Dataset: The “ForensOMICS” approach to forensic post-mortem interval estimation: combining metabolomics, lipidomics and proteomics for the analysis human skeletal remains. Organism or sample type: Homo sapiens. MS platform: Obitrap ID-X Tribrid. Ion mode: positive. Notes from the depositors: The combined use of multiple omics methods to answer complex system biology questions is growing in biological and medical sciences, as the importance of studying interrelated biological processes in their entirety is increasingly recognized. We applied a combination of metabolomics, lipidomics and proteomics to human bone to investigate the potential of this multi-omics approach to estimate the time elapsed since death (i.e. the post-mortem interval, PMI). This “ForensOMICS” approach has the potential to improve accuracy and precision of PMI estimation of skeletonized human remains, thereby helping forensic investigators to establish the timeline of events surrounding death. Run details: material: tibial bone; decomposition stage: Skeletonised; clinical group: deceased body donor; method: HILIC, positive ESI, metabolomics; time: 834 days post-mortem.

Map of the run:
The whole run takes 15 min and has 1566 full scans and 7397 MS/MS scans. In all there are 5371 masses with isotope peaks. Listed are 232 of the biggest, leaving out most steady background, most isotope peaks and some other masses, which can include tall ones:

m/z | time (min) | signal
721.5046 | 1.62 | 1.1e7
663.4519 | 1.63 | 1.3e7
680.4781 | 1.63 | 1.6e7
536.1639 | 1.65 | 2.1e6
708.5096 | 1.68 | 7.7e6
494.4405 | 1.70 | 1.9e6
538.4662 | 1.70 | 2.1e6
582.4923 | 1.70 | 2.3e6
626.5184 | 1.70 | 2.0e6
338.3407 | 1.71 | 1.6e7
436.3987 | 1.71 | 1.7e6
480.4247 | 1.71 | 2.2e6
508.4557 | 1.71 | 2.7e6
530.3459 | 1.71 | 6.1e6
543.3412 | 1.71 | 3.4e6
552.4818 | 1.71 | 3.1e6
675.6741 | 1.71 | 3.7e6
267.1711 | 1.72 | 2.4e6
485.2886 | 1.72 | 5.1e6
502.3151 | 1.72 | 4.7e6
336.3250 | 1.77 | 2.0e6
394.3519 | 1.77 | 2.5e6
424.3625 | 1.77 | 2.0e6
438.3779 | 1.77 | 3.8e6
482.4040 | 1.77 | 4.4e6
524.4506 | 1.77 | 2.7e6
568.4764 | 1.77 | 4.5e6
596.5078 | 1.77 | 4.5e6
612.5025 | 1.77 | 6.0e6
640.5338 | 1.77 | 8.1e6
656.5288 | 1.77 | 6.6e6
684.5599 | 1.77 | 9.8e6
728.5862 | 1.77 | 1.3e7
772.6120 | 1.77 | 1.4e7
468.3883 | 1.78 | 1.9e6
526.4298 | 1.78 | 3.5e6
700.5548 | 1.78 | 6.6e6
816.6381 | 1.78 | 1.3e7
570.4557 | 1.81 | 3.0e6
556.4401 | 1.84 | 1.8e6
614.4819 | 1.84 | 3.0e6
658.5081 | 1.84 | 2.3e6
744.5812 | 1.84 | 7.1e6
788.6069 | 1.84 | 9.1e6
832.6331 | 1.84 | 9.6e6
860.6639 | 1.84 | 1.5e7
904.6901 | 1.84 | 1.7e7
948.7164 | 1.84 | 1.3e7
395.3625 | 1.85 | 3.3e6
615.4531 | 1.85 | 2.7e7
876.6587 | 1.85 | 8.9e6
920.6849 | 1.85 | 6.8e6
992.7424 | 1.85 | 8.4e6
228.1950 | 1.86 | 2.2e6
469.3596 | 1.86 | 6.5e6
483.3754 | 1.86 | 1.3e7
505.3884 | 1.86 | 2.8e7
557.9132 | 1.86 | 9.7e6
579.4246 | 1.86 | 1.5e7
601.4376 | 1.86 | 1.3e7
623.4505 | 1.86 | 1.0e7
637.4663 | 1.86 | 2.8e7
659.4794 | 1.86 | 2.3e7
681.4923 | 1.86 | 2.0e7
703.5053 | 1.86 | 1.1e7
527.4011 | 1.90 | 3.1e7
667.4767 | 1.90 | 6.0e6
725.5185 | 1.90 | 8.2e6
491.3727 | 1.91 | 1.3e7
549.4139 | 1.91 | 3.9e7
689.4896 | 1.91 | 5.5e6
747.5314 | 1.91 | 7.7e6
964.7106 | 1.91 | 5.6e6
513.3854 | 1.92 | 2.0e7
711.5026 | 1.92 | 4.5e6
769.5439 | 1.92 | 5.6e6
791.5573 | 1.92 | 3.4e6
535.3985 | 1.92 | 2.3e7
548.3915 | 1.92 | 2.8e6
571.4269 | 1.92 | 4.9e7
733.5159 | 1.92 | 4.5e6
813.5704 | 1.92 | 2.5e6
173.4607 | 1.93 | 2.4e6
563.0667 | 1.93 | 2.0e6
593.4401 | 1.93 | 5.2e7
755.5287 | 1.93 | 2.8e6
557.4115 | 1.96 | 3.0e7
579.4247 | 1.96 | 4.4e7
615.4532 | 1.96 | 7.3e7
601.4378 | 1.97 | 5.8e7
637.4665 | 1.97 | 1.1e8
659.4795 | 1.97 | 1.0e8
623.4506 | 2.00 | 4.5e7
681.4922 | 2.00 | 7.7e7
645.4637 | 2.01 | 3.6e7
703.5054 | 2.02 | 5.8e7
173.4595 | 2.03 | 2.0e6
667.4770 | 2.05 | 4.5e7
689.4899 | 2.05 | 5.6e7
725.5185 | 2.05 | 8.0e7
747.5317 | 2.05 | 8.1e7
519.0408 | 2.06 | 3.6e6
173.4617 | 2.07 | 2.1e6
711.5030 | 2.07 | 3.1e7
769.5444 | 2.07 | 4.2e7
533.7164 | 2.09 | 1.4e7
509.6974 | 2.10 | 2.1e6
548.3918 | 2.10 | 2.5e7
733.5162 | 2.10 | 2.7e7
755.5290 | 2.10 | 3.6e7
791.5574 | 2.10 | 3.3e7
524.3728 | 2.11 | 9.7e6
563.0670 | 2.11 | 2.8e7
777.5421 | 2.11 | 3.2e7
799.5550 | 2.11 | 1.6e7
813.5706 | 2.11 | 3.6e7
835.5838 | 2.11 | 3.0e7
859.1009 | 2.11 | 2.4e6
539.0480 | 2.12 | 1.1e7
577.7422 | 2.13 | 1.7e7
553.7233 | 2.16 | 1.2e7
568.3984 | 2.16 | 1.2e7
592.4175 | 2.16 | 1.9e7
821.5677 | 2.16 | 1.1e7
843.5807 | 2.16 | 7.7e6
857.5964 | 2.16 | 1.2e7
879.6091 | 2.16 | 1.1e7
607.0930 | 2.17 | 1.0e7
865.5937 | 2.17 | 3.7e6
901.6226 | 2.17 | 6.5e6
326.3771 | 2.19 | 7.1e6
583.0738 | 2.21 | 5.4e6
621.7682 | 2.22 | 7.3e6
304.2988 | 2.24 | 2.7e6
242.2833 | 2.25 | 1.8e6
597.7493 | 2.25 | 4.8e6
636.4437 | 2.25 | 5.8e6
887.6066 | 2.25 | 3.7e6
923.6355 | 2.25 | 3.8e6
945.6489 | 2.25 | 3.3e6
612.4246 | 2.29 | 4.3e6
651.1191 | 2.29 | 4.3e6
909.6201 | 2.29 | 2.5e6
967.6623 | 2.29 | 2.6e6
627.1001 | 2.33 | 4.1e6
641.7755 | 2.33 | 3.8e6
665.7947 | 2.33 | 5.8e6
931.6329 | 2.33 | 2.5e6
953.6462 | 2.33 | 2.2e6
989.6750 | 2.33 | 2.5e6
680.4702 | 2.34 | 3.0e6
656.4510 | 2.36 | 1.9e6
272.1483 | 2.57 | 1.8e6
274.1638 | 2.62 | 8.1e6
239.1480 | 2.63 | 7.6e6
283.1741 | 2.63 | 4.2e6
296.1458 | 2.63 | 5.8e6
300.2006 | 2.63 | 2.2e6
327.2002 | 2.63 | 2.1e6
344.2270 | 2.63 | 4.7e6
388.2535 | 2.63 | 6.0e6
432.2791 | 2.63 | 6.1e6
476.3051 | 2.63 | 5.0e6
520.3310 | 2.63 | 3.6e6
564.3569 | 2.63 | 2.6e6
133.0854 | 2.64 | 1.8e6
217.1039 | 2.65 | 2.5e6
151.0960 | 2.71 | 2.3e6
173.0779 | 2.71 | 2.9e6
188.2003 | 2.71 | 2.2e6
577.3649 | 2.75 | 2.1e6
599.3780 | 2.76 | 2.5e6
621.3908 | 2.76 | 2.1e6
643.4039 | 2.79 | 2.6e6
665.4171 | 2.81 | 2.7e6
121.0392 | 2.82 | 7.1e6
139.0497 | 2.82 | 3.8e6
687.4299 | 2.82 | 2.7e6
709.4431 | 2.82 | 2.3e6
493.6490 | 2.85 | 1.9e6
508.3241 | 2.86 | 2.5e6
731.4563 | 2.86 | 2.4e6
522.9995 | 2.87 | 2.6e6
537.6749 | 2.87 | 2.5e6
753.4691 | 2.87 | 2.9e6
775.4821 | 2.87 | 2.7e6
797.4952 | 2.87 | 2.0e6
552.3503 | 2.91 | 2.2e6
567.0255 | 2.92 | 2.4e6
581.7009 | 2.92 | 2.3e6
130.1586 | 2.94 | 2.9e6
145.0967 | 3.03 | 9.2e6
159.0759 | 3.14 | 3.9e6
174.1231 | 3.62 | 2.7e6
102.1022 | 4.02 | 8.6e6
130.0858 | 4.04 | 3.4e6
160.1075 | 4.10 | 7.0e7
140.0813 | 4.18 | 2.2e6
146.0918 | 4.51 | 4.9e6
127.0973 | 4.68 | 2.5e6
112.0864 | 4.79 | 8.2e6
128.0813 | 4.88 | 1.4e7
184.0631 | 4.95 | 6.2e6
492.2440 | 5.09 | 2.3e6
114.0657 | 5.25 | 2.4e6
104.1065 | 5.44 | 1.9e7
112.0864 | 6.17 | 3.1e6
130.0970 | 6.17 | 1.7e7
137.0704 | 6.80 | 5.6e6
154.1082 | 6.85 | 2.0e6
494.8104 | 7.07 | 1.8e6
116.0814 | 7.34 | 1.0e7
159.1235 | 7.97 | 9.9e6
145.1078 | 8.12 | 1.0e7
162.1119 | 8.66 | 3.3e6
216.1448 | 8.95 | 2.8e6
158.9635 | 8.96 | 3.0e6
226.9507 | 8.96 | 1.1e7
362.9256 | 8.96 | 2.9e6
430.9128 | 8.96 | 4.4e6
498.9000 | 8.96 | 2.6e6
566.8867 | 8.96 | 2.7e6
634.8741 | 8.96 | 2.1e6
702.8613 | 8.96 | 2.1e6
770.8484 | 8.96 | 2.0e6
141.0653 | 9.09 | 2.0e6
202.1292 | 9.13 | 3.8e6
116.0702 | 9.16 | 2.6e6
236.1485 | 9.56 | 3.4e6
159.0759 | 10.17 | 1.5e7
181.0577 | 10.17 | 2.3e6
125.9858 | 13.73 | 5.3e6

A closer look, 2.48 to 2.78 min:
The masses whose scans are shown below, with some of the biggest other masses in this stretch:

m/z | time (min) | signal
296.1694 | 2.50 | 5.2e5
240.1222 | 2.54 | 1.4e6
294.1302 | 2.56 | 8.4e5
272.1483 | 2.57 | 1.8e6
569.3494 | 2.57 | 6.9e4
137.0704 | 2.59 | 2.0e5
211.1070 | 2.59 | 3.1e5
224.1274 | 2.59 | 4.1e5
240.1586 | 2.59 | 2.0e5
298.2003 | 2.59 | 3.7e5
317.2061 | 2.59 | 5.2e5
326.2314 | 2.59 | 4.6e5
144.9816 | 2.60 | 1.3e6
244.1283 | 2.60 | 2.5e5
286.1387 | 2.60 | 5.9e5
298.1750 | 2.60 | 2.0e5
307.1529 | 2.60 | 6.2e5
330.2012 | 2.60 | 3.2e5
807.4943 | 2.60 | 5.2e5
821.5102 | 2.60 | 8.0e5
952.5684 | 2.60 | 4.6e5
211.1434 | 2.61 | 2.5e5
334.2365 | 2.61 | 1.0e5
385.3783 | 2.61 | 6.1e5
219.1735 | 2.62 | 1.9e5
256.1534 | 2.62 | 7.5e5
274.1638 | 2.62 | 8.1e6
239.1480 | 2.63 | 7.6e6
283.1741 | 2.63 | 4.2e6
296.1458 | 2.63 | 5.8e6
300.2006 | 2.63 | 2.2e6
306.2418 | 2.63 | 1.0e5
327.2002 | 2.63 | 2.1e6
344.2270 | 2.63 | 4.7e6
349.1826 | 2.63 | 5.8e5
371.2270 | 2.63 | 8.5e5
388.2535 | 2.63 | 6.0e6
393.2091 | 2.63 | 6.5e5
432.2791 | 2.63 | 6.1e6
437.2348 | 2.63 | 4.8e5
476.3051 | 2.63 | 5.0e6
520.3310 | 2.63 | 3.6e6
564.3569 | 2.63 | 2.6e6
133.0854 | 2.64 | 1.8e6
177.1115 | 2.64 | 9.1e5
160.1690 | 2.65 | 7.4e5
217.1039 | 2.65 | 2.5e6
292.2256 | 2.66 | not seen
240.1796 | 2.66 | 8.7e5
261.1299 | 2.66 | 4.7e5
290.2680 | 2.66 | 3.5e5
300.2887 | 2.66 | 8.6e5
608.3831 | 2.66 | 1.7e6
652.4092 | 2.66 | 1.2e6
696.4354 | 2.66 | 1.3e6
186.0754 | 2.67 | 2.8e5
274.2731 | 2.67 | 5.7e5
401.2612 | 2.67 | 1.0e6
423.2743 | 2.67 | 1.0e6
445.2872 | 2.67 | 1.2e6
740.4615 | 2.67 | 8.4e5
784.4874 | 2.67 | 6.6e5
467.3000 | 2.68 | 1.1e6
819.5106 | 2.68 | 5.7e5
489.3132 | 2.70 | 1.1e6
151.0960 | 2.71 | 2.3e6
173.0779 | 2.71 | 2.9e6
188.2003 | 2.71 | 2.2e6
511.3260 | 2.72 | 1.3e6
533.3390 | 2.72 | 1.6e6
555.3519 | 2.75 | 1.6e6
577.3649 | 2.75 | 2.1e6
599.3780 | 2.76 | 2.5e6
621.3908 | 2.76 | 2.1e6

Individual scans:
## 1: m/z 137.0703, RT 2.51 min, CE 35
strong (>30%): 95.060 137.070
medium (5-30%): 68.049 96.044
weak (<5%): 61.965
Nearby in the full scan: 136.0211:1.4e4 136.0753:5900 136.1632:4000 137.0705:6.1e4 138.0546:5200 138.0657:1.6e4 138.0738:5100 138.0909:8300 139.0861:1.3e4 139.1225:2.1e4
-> The ion is C7H9N2O+. (p = 1.00).
Peaks:
137.070 precursor
96.044 C5H6NO+ (C2H3N lost)
95.060 C5H7N2+ (C2H2O lost)
68.049 C4H6N+ (C3H3NO lost)

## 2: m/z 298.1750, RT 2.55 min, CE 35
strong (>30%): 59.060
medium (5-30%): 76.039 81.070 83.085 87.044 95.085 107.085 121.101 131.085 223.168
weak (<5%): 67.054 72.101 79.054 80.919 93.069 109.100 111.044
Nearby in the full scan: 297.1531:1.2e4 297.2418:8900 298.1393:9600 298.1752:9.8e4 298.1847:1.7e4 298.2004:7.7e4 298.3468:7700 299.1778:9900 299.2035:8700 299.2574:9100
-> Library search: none. Ranked ion formulas (unconfirmed): C14H24N3O4+ 0.91. Top candidate: [M+H]+ of C14H23N3O4. Under C14H24N3O4+: assigned product ions: 131.085 C10H11+, 121.101 C9H13+, 109.100 C8H13+, 107.085 C8H11+, 95.085 C7H11+, 87.044 C4H7O2+, 83.085 C6H11+, 81.070 C6H9+, 79.054 C6H7+, 76.039 C2H6NO2+, 67.054 C5H7+, 59.060 C2H7N2+. The spectrum may be mixed.

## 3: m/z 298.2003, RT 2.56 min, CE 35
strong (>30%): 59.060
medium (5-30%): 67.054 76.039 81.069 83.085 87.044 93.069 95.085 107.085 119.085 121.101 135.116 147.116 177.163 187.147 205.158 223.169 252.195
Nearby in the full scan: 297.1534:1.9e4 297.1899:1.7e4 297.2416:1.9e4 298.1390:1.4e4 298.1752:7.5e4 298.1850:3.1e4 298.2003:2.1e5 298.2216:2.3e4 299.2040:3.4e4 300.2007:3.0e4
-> Best ion formula, uncertain: C16H28NO4+. (p = 0.89).
Peaks:
252.195 C15H26NO2+ (CH2O2 lost)
223.169 C14H23O2+ (C2H5NO2 lost)
205.158 C14H21O+ (C2H7NO3 lost)
187.147 C14H19+
177.163 C13H21+
147.116 C11H15+
135.116 C10H15+
121.101 C9H13+
119.085 C9H11+
107.085 C8H11+
95.085 C7H11+
93.069 C7H9+
87.044 C4H7O2+
83.085 C6H11+
81.069 C6H9+
76.039 C2H6NO2+
67.054 C5H7+

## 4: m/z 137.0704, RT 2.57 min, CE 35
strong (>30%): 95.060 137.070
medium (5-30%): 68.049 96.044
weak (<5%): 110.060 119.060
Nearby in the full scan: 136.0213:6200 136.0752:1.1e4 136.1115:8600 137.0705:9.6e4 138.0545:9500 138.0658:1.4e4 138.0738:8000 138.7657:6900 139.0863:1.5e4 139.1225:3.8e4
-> The ion is C7H9N2O+. (p = 1.00).
Peaks:
137.070 precursor
110.060 C6H8NO+ (HCN lost)
96.044 C5H6NO+ (C2H3N lost)
95.060 C5H7N2+ (C2H2O lost)
68.049 C4H6N+ (C3H3NO lost)

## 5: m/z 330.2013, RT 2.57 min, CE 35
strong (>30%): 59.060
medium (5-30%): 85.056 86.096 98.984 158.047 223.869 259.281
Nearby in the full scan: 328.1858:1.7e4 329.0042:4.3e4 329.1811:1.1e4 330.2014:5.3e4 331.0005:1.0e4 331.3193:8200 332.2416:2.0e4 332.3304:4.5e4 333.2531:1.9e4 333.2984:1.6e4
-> Likely formula C15H27N3O5 ([M+H]+, ion C15H28N3O5+). A better scan would help confirm this. (p = 0.90).
Peaks:
86.096 C5H12N+
59.060 C2H7N2+

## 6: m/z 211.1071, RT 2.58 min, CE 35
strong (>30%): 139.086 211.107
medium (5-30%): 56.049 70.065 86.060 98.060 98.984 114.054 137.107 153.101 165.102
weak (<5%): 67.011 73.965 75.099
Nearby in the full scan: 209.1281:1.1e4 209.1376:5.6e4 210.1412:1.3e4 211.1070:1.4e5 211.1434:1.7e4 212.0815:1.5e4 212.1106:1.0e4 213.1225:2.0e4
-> Likely formula C10H14N2O3 ([M+H]+, ion C10H15N2O3+). (p = 0.74).
Peaks:
211.107 precursor
165.102 C9H13N2O+ (CH2O2 lost)
153.101 C8H13N2O+ (C2H2O2 lost)
139.086 C7H11N2O+ (C3H4O2 lost)
137.107 C8H13N2+ (C2H2O3 lost)
114.054 C5H8NO2+ (C5H7NO lost)
98.060 C5H8NO+
86.060 C4H8NO+
70.065 C4H8N+
56.049 C3H6N+

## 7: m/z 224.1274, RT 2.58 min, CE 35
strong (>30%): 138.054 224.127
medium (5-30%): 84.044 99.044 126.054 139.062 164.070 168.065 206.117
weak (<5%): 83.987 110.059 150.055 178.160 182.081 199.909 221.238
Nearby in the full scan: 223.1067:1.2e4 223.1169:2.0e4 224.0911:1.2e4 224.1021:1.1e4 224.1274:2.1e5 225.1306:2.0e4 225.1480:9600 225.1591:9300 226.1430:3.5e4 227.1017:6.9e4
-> The ion is C12H18NO3+. (p = 1.00).
Peaks:
224.127 precursor
206.117 C12H16NO2+ (H2O lost)
182.081 C9H12NO3+ (C3H6 lost)
168.065 C8H10NO3+ (C4H8 lost)
164.070 C9H10NO2+ (C3H8O lost)
150.055 C8H8NO2+ (C4H10O lost)
139.062 C7H9NO2+•
138.054 C7H8NO2+ (C5H10O lost)
126.054 C6H8NO2+ (C6H10O lost)
110.059 C6H8NO+
99.044 C5H7O2+
84.044 C4H6NO+

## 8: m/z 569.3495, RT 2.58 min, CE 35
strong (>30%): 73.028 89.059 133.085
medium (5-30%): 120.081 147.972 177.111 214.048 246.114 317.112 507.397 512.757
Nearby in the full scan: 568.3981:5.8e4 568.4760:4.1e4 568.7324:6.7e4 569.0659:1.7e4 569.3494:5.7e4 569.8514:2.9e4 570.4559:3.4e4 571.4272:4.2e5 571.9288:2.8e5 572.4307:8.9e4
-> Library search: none. No formula scored well. The spectrum may be mixed.

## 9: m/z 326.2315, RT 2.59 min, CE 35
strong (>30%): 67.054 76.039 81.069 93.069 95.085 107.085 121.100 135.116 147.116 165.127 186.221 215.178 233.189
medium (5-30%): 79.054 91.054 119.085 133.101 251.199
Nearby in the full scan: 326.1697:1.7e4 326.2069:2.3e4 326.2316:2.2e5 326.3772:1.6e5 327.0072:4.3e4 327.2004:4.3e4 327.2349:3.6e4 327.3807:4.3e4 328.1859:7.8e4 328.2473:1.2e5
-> The ion is C18H32NO4+. (p = 0.99).
Peaks:
251.199 C16H27O2+ (C2H5NO2 lost)
233.189 C16H25O+ (C2H7NO3 lost)
215.178 C16H23+
186.221 C12H28N+
165.127 C11H17O+
147.116 C11H15+
135.116 C10H15+
133.101 C10H13+
121.100 C9H13+
119.085 C9H11+
107.085 C8H11+
95.085 C7H11+
93.069 C7H9+
91.054 C7H7+
81.069 C6H9+
79.054 C6H7+
76.039 C2H6NO2+
67.054 C5H7+

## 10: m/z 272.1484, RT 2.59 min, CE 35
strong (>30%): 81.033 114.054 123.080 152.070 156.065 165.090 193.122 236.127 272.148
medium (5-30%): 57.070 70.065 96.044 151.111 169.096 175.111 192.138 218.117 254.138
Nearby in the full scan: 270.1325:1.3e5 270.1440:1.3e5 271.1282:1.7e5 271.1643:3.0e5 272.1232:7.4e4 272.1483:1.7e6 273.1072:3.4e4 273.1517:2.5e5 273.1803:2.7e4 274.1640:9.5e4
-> The ion is C13H22NO5+. (p = 0.99).
Peaks:
272.148 precursor
254.138 C13H20NO4+ (H2O lost)
236.127 C13H18NO3+ (2 H2O lost)
218.117 C13H16NO2+ (3 H2O lost)
193.122 C12H17O2+ (CH5NO3 lost)
192.138 C12H18NO+ (CH4O4 lost)
175.111 C12H15O+
165.090 C10H13O2+
156.065 C7H10NO3+
152.070 C8H10NO2+
151.111 C10H15O+
123.080 C8H11O+
114.054 C5H8NO2+
96.044 C5H6NO+
81.033 C5H5O+
70.065 C4H8N+
57.070 C4H9+

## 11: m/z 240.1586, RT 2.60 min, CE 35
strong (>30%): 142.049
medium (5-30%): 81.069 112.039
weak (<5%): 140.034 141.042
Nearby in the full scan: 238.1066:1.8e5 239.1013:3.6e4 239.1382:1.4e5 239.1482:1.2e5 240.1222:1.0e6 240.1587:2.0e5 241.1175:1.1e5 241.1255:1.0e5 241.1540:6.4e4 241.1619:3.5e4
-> Likely formula C13H21NO3 ([M+H]+, ion C13H22NO3+). (p = 0.94).
Candidates for C13H21NO3 [M+H]+, with the chance of each:
5-heptoxy-2-(hydroxymethyl)-1H-pyridin-4-one, CCCCCCCOc1c[nH]c(CO)cc1=O (0.10)
other (0.90)
Peaks:
142.049 C6H8NO3+ (C7H14 lost)
140.034 C6H6NO3+
112.039 C5H6NO2+
81.069 C6H9+

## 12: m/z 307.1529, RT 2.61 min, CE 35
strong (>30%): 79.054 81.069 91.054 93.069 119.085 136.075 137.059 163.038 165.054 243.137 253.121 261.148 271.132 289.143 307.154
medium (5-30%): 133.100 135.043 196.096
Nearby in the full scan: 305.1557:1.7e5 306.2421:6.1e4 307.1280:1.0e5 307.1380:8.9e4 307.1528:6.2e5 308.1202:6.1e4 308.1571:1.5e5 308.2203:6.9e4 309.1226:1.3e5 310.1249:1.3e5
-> Precursor ion composition C17H23O5+; no structure assigned.
Peaks:
307.154 precursor
289.143 C17H21O4+ (H2O lost)
271.132 C17H19O3+ (2 H2O lost)
261.148 C16H21O3+ (CH2O2 lost)
253.121 C17H17O2+ (3 H2O lost)
243.137 C16H19O2+ (CH2O2 + H2O lost)
165.054 C9H9O3+
163.038 C9H7O3+
137.059 C8H9O2+
135.043 C8H7O2+
133.100 C10H13+
119.085 C9H11+
93.069 C7H9+
91.054 C7H7+
81.069 C6H9+
79.054 C6H7+

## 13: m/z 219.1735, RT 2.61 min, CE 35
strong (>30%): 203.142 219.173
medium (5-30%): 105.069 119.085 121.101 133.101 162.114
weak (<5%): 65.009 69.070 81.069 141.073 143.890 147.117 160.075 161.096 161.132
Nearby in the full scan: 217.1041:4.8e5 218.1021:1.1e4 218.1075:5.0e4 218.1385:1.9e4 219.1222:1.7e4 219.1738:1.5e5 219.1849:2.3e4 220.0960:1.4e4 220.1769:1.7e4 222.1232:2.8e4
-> The ion is C15H23O+. (p = 1.00). Likely class: Benzene and substituted derivatives. May be an in-source fragment.
Peaks:
219.173 precursor
203.142 C14H19O+ (CH4 lost)
161.132 C12H17+ (C3H6O lost)
161.096 C11H13O+ (C4H10 lost)
147.117 C11H15+ (C4H8O lost)
133.101 C10H13+ (C5H10O lost)
121.101 C9H13+ (C6H10O lost)
119.085 C9H11+
105.069 C8H9+
81.069 C6H9+
69.070 C5H9+

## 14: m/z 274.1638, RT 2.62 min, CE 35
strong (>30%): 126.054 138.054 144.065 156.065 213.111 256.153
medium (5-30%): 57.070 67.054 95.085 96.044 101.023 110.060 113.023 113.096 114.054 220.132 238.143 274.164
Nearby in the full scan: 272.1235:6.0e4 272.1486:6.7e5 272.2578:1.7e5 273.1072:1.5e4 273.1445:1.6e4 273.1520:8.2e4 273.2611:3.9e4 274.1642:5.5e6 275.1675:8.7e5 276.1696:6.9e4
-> The ion is C13H24NO5+. (p = 0.92).
Peaks:
274.164 precursor
256.153 C13H22NO4+ (H2O lost)
238.143 C13H20NO3+ (2 H2O lost)
220.132 C13H18NO2+ (3 H2O lost)
213.111 C11H17O4+ (C2H7NO lost)
156.065 C7H10NO3+
144.065 C6H10NO3+
138.054 C7H8NO2+
126.054 C6H8NO2+
114.054 C5H8NO2+
113.096 C7H13O+
113.023 C5H5O3+
110.060 C6H8NO+
101.023 C4H5O3+
96.044 C5H6NO+
95.085 C7H11+
67.054 C5H7+
57.070 C4H9+

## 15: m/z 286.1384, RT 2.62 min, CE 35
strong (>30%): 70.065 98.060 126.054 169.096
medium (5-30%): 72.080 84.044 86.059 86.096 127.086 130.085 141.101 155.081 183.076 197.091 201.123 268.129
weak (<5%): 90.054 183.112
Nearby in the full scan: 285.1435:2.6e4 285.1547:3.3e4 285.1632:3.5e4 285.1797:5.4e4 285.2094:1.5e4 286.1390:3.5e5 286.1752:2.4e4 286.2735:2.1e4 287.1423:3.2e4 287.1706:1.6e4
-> Likely formula C12H19N3O5 ([M+H]+, ion C12H20N3O5+). (p = 0.97). Likely class: Carboxylic acids and derivatives.
Candidates for C12H19N3O5 [M+H]+, with the chance of each:
CC(NC(=O)C(C)NC(=O)C1CCCN1C=O)C(=O)O (in silico) (0.22)
other (0.78)
Peaks:
268.129 C12H18N3O4+ (H2O lost)
201.123 C9H17N2O3+ (C3H3NO2 lost)
197.091 C9H13N2O3+ (C3H7NO2 lost)
183.112 C9H15N2O2+
183.076 C8H11N2O3+
169.096 C8H13N2O2+
155.081 C7H11N2O2+
141.101 C7H13N2O+
130.085 C6H12NO2+
127.086 C6H11N2O+
126.054 C6H8NO2+
98.060 C5H8NO+
90.054 C3H8NO2+
86.096 C5H12N+
86.059 C4H8NO+
84.044 C4H6NO+
72.080 C4H10N+
70.065 C4H8N+

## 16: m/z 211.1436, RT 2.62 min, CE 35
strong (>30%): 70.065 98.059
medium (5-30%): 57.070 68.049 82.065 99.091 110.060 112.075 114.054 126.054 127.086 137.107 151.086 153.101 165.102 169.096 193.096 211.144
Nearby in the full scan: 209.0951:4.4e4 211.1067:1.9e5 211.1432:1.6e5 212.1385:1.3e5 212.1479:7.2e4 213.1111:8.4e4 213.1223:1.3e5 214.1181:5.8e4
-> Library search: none. No formula scored well. The spectrum may be mixed.

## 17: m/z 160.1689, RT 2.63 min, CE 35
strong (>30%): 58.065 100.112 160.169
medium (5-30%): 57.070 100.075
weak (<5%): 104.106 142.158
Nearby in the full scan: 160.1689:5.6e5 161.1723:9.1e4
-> Likely formula C9H21NO ([M+H]+, ion C9H22NO+). (p = 0.98).
Candidates for C9H21NO [M+H]+, with the chance of each:
4-[butyl(methyl)amino]butan-2-ol, CCCCN(C)CCC(C)O (in silico) (0.15)
other (0.85)
Peaks:
160.169 precursor
142.158 C9H20N+ (H2O lost)
100.112 C6H14N+ (C3H8O lost)
58.065 C3H8N+
57.070 C4H9+

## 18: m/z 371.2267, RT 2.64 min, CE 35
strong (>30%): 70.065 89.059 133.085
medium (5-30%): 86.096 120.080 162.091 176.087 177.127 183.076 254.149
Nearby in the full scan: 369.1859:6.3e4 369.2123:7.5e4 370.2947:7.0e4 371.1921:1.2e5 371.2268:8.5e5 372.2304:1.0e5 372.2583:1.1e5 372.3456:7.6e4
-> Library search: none. No formula scored well.

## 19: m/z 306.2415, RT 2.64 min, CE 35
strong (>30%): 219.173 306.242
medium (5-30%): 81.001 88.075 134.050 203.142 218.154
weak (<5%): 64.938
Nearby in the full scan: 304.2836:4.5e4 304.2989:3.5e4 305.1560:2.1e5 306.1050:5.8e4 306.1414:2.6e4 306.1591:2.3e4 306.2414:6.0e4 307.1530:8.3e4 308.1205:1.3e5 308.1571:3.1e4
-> The ion is C19H32NO2+. (p = 1.00). Likely class: Benzene and substituted derivatives.
Peaks:
306.242 precursor
219.173 C15H23O+ (C4H9NO lost)
203.142 C14H19O+
88.075 C4H10NO+

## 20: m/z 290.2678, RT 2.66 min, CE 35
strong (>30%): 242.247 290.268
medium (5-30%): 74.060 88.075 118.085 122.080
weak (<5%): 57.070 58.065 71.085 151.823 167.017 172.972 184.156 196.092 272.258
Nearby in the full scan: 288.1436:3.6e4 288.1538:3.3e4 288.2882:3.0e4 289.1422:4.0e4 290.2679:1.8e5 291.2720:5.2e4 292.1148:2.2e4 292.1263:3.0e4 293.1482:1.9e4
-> Best ion formula, uncertain: C16H36NO3+. (p = 0.50).
Peaks:
290.268 precursor
272.258 C16H34NO2+ (H2O lost)
242.247 C15H32NO+ (CH4O2 lost)
122.080 C4H12NO3+
118.085 C5H12NO2+
88.075 C4H10NO+
74.060 C3H8NO+
71.085 C5H11+
58.065 C3H8N+
57.070 C4H9+

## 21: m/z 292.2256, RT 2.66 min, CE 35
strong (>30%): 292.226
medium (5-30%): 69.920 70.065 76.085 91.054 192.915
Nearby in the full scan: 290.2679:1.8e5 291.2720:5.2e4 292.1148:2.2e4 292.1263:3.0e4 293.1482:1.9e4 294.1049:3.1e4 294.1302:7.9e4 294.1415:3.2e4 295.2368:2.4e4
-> Likely formula C18H29NO2 ([M+H]+, ion C18H30NO2+).

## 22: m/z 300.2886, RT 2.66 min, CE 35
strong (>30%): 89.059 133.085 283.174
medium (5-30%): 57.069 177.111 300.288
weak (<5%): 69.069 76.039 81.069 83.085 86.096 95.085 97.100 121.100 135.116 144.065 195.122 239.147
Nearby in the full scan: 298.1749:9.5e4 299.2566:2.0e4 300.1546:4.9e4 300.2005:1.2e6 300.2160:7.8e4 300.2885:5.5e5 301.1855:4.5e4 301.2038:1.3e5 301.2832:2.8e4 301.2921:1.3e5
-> The ion is C18H38NO2+. (p = 1.00).
Peaks:
300.288 precursor
95.085 C7H11+
86.096 C5H12N+
83.085 C6H11+
69.069 C5H9+
57.069 C4H9+

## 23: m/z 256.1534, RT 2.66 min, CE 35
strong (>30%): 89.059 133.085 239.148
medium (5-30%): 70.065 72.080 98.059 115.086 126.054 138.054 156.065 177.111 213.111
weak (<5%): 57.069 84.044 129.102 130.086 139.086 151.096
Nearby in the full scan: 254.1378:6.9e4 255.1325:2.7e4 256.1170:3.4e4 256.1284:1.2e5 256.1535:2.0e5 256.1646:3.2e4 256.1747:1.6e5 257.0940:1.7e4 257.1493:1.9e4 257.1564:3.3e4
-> Comes out with scan 14, and together they fit one molecule, C13H23NO5, as [M+H]+ there and [M+H-H2O]+ here. That would make the ion C13H22NO4+.
Peaks:
213.111 C11H17O4+ (C2H5N lost)
177.111 C8H17O4+ (C5H5N lost)
156.065 C7H10NO3+
151.096 C6H15O4+
138.054 C7H8NO2+
133.085 C6H13O3+
126.054 C6H8NO2+
98.059 C5H8NO+
89.059 C4H9O2+
84.044 C4H6NO+
72.080 C4H10N+
70.065 C4H8N+

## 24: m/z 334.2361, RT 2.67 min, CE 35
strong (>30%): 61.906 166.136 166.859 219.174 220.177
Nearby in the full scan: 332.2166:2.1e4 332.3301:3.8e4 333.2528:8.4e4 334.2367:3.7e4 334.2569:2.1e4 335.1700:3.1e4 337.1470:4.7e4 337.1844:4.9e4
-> The ion is C20H32NO3+.

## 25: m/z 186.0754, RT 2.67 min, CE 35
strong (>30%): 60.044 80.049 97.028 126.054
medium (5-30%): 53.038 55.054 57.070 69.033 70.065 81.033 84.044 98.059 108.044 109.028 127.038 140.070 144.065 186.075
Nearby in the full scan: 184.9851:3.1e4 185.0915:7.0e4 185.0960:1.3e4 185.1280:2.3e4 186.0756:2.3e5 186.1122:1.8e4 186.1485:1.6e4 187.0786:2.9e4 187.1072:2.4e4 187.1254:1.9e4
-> The ion is C8H12NO4+. (p = 1.00).
Peaks:
186.075 precursor
144.065 C6H10NO3+ (C2H2O lost)
140.070 C7H10NO2+ (CH2O2 lost)
127.038 C6H7O3+ (C2H5NO lost)
126.054 C6H8NO2+ (C2H4O2 lost)
109.028 C6H5O2+ (C2H7NO2 lost)
108.044 C6H6NO+ (C2H6O3 lost)
98.059 C5H8NO+ (C3H4O3 lost)
97.028 C5H5O2+ (C3H7NO2 lost)
84.044 C4H6NO+
81.033 C5H5O+
80.049 C5H6N+
70.065 C4H8N+
69.033 C4H5O+
60.044 C2H6NO+
57.070 C4H9+
55.054 C4H7+
53.038 C4H5+

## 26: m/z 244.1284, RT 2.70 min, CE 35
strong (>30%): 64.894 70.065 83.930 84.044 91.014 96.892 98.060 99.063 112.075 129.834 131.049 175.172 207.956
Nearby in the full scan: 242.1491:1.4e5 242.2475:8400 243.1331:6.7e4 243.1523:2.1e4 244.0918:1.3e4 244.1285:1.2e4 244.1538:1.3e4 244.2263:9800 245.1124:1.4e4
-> Best ion formula, uncertain: C10H18N3O4+. (p = 0.63) The spectrum may be mixed.
Peaks:
131.049 C9H7O+
112.075 C6H10NO+
98.060 C5H8NO+
84.044 C4H6NO+
70.065 C4H8N+

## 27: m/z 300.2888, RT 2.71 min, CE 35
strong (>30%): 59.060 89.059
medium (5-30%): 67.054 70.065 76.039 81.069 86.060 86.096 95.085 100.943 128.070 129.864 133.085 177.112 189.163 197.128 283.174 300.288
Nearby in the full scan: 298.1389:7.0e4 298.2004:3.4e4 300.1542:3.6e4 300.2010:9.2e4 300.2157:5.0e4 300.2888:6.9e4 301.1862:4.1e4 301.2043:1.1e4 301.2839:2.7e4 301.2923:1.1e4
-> The ion is C18H38NO2+. A better scan would help confirm this. The spectrum may be mixed.

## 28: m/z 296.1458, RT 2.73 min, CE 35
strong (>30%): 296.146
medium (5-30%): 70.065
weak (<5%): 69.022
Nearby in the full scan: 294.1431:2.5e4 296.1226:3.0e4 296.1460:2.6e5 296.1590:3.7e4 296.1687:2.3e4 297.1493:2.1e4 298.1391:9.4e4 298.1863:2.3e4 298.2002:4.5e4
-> Appears at about the same time as scan 14, and the two masses fit one molecule, C13H23NO5, as [M+H]+ there and [M+Na]+ here. So this ion is probably C13H23NNaO5+.
Peaks:
296.146 precursor
70.065 C4H8N+

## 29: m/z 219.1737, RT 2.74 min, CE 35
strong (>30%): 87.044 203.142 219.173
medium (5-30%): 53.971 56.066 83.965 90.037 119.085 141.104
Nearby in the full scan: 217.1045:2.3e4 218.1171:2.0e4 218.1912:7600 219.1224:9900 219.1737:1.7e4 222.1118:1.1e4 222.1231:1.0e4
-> The ion is C15H23O+. A better scan would help confirm this. Much of the strong signal is not assigned to this ion.

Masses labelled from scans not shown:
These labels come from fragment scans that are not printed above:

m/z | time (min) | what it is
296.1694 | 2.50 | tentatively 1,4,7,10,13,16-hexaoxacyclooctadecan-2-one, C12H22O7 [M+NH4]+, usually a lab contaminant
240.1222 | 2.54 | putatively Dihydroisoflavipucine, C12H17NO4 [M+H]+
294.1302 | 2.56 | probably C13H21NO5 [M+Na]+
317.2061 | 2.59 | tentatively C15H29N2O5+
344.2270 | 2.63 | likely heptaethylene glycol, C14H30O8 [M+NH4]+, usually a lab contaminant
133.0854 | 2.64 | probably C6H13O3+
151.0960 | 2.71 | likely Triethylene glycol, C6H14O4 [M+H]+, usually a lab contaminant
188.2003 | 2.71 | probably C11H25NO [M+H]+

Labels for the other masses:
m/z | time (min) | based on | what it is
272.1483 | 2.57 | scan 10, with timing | probably [M+H]+ of the molecule that gives 294.1302 (C13H21NO5)
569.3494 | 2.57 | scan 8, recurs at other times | unknown (perhaps background, or a peak's tail)
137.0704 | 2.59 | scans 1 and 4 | C7H9N2O+
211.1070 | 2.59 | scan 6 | probably C10H14N2O3 [M+H]+
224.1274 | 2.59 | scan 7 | C12H18NO3+
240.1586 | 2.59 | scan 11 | probably C13H21NO3 [M+H]+
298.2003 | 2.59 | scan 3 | tentatively C16H28NO4+
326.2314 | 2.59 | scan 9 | C18H32NO4+
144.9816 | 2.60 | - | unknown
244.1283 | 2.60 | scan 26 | tentatively C10H18N3O4+ (the spectrum may be mixed)
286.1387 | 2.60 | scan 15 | probably C12H19N3O5 [M+H]+
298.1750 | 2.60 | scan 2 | unknown
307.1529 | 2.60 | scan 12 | C17H23O5+
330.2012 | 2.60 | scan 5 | probably C15H27N3O5 [M+H]+
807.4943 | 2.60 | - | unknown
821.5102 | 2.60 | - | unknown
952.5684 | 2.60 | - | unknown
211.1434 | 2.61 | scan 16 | unknown
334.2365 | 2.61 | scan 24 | probably C20H32NO3+
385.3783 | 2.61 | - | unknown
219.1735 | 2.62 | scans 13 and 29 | C15H23O+
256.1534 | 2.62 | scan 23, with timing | probably [M+H-H2O]+ of the molecule that gives 274.1638 (C13H23NO5)
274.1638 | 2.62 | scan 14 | C13H24NO5+, which with 296.1458 and 256.1534 fits [M+H]+ of C13H23NO5
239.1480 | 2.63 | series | likely an ethoxylated polymer, one of a series 44.026 Da apart in neutral mass
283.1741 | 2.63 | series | likely an ethoxylated polymer, one of a series 44.026 Da apart in neutral mass
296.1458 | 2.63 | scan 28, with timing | probably [M+Na]+ of the molecule that gives 274.1638 (C13H23NO5)
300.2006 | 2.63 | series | likely an ethoxylated polymer, one of a series 44.026 Da apart in neutral mass
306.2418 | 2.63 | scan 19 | C19H32NO2+
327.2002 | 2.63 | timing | probably [M+H]+ of the molecule that gives 344.2270 (likely heptaethylene glycol), usually a lab contaminant
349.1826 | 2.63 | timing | probably [M+Na]+ of the molecule that gives 344.2270 (likely heptaethylene glycol), usually a lab contaminant
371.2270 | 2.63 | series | likely an ethoxylated polymer, one of a series 44.026 Da apart in neutral mass
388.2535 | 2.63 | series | likely an ethoxylated polymer, one of a series 44.026 Da apart in neutral mass
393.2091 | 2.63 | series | likely an ethoxylated polymer, one of a series 44.026 Da apart in neutral mass
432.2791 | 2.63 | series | likely an ethoxylated polymer, one of a series 44.026 Da apart in neutral mass
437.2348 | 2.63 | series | likely an ethoxylated polymer, one of a series 44.026 Da apart in neutral mass
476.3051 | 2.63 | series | likely an ethoxylated polymer, one of a series 44.026 Da apart in neutral mass
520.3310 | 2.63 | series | likely an ethoxylated polymer, one of a series 44.026 Da apart in neutral mass
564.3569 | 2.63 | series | likely an ethoxylated polymer, one of a series 44.026 Da apart in neutral mass
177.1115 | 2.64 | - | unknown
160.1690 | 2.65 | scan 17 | probably C9H21NO [M+H]+
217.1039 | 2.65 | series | likely an ethoxylated polymer, one of a series 44.026 Da apart in neutral mass
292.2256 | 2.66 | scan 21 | probably C18H29NO2 [M+H]+ (not in the survey scan, so doubtful)
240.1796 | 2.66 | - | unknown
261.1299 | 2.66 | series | likely an ethoxylated polymer, one of a series 44.026 Da apart in neutral mass
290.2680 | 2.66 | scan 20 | tentatively C16H36NO3+
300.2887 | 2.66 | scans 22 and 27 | C18H38NO2+
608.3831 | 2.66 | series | likely an ethoxylated polymer, one of a series 44.026 Da apart in neutral mass
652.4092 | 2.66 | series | likely an ethoxylated polymer, one of a series 44.026 Da apart in neutral mass
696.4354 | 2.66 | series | likely an ethoxylated polymer, one of a series 44.026 Da apart in neutral mass
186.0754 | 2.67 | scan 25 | C8H12NO4+
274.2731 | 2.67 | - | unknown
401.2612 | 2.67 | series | likely an ethoxylated polymer, one of a series 44.026 Da apart in neutral mass
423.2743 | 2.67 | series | likely an ethoxylated polymer, one of a series 44.026 Da apart in neutral mass
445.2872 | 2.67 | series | likely an ethoxylated polymer, one of a series 44.026 Da apart in neutral mass
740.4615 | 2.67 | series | likely an ethoxylated polymer, one of a series 44.026 Da apart in neutral mass
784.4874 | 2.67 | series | likely an ethoxylated polymer, one of a series 44.026 Da apart in neutral mass
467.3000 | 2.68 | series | likely an ethoxylated polymer, one of a series 44.026 Da apart in neutral mass
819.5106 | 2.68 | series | likely an ethoxylated polymer, one of a series 44.026 Da apart in neutral mass
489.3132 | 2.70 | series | likely an ethoxylated polymer, one of a series 44.026 Da apart in neutral mass
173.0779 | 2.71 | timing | probably [M+Na]+ of the molecule that gives 151.0960 (likely Triethylene glycol), usually a lab contaminant
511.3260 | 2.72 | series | likely an ethoxylated polymer, one of a series 44.026 Da apart in neutral mass
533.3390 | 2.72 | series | likely an ethoxylated polymer, one of a series 44.026 Da apart in neutral mass
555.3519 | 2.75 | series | likely an ethoxylated polymer, one of a series 44.026 Da apart in neutral mass
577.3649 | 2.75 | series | likely an ethoxylated polymer, one of a series 44.026 Da apart in neutral mass
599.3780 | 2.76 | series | likely an ethoxylated polymer, one of a series 44.026 Da apart in neutral mass
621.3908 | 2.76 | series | likely an ethoxylated polymer, one of a series 44.026 Da apart in neutral mass

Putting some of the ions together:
- At 2.56 min, 2 masses probably come from one molecule, C13H21NO5: 294.1302 [M+Na]+ and 272.1483 [M+H]+.
- At 2.62 min, 3 masses probably come from one molecule, C13H23NO5: 274.1638 [M+H]+, 296.1458 [M+Na]+ and 256.1534 [M+H-H2O]+.
- At 2.63 min, 3 masses probably come from one molecule, likely heptaethylene glycol (C14H30O8), usually a lab contaminant: 344.2270 [M+NH4]+, 327.2002 [M+H]+ and 349.1826 [M+Na]+.
- At 2.71 min, 2 masses probably come from one molecule, likely Triethylene glycol (C6H14O4), usually a lab contaminant: 151.0960 [M+H]+ and 173.0779 [M+Na]+.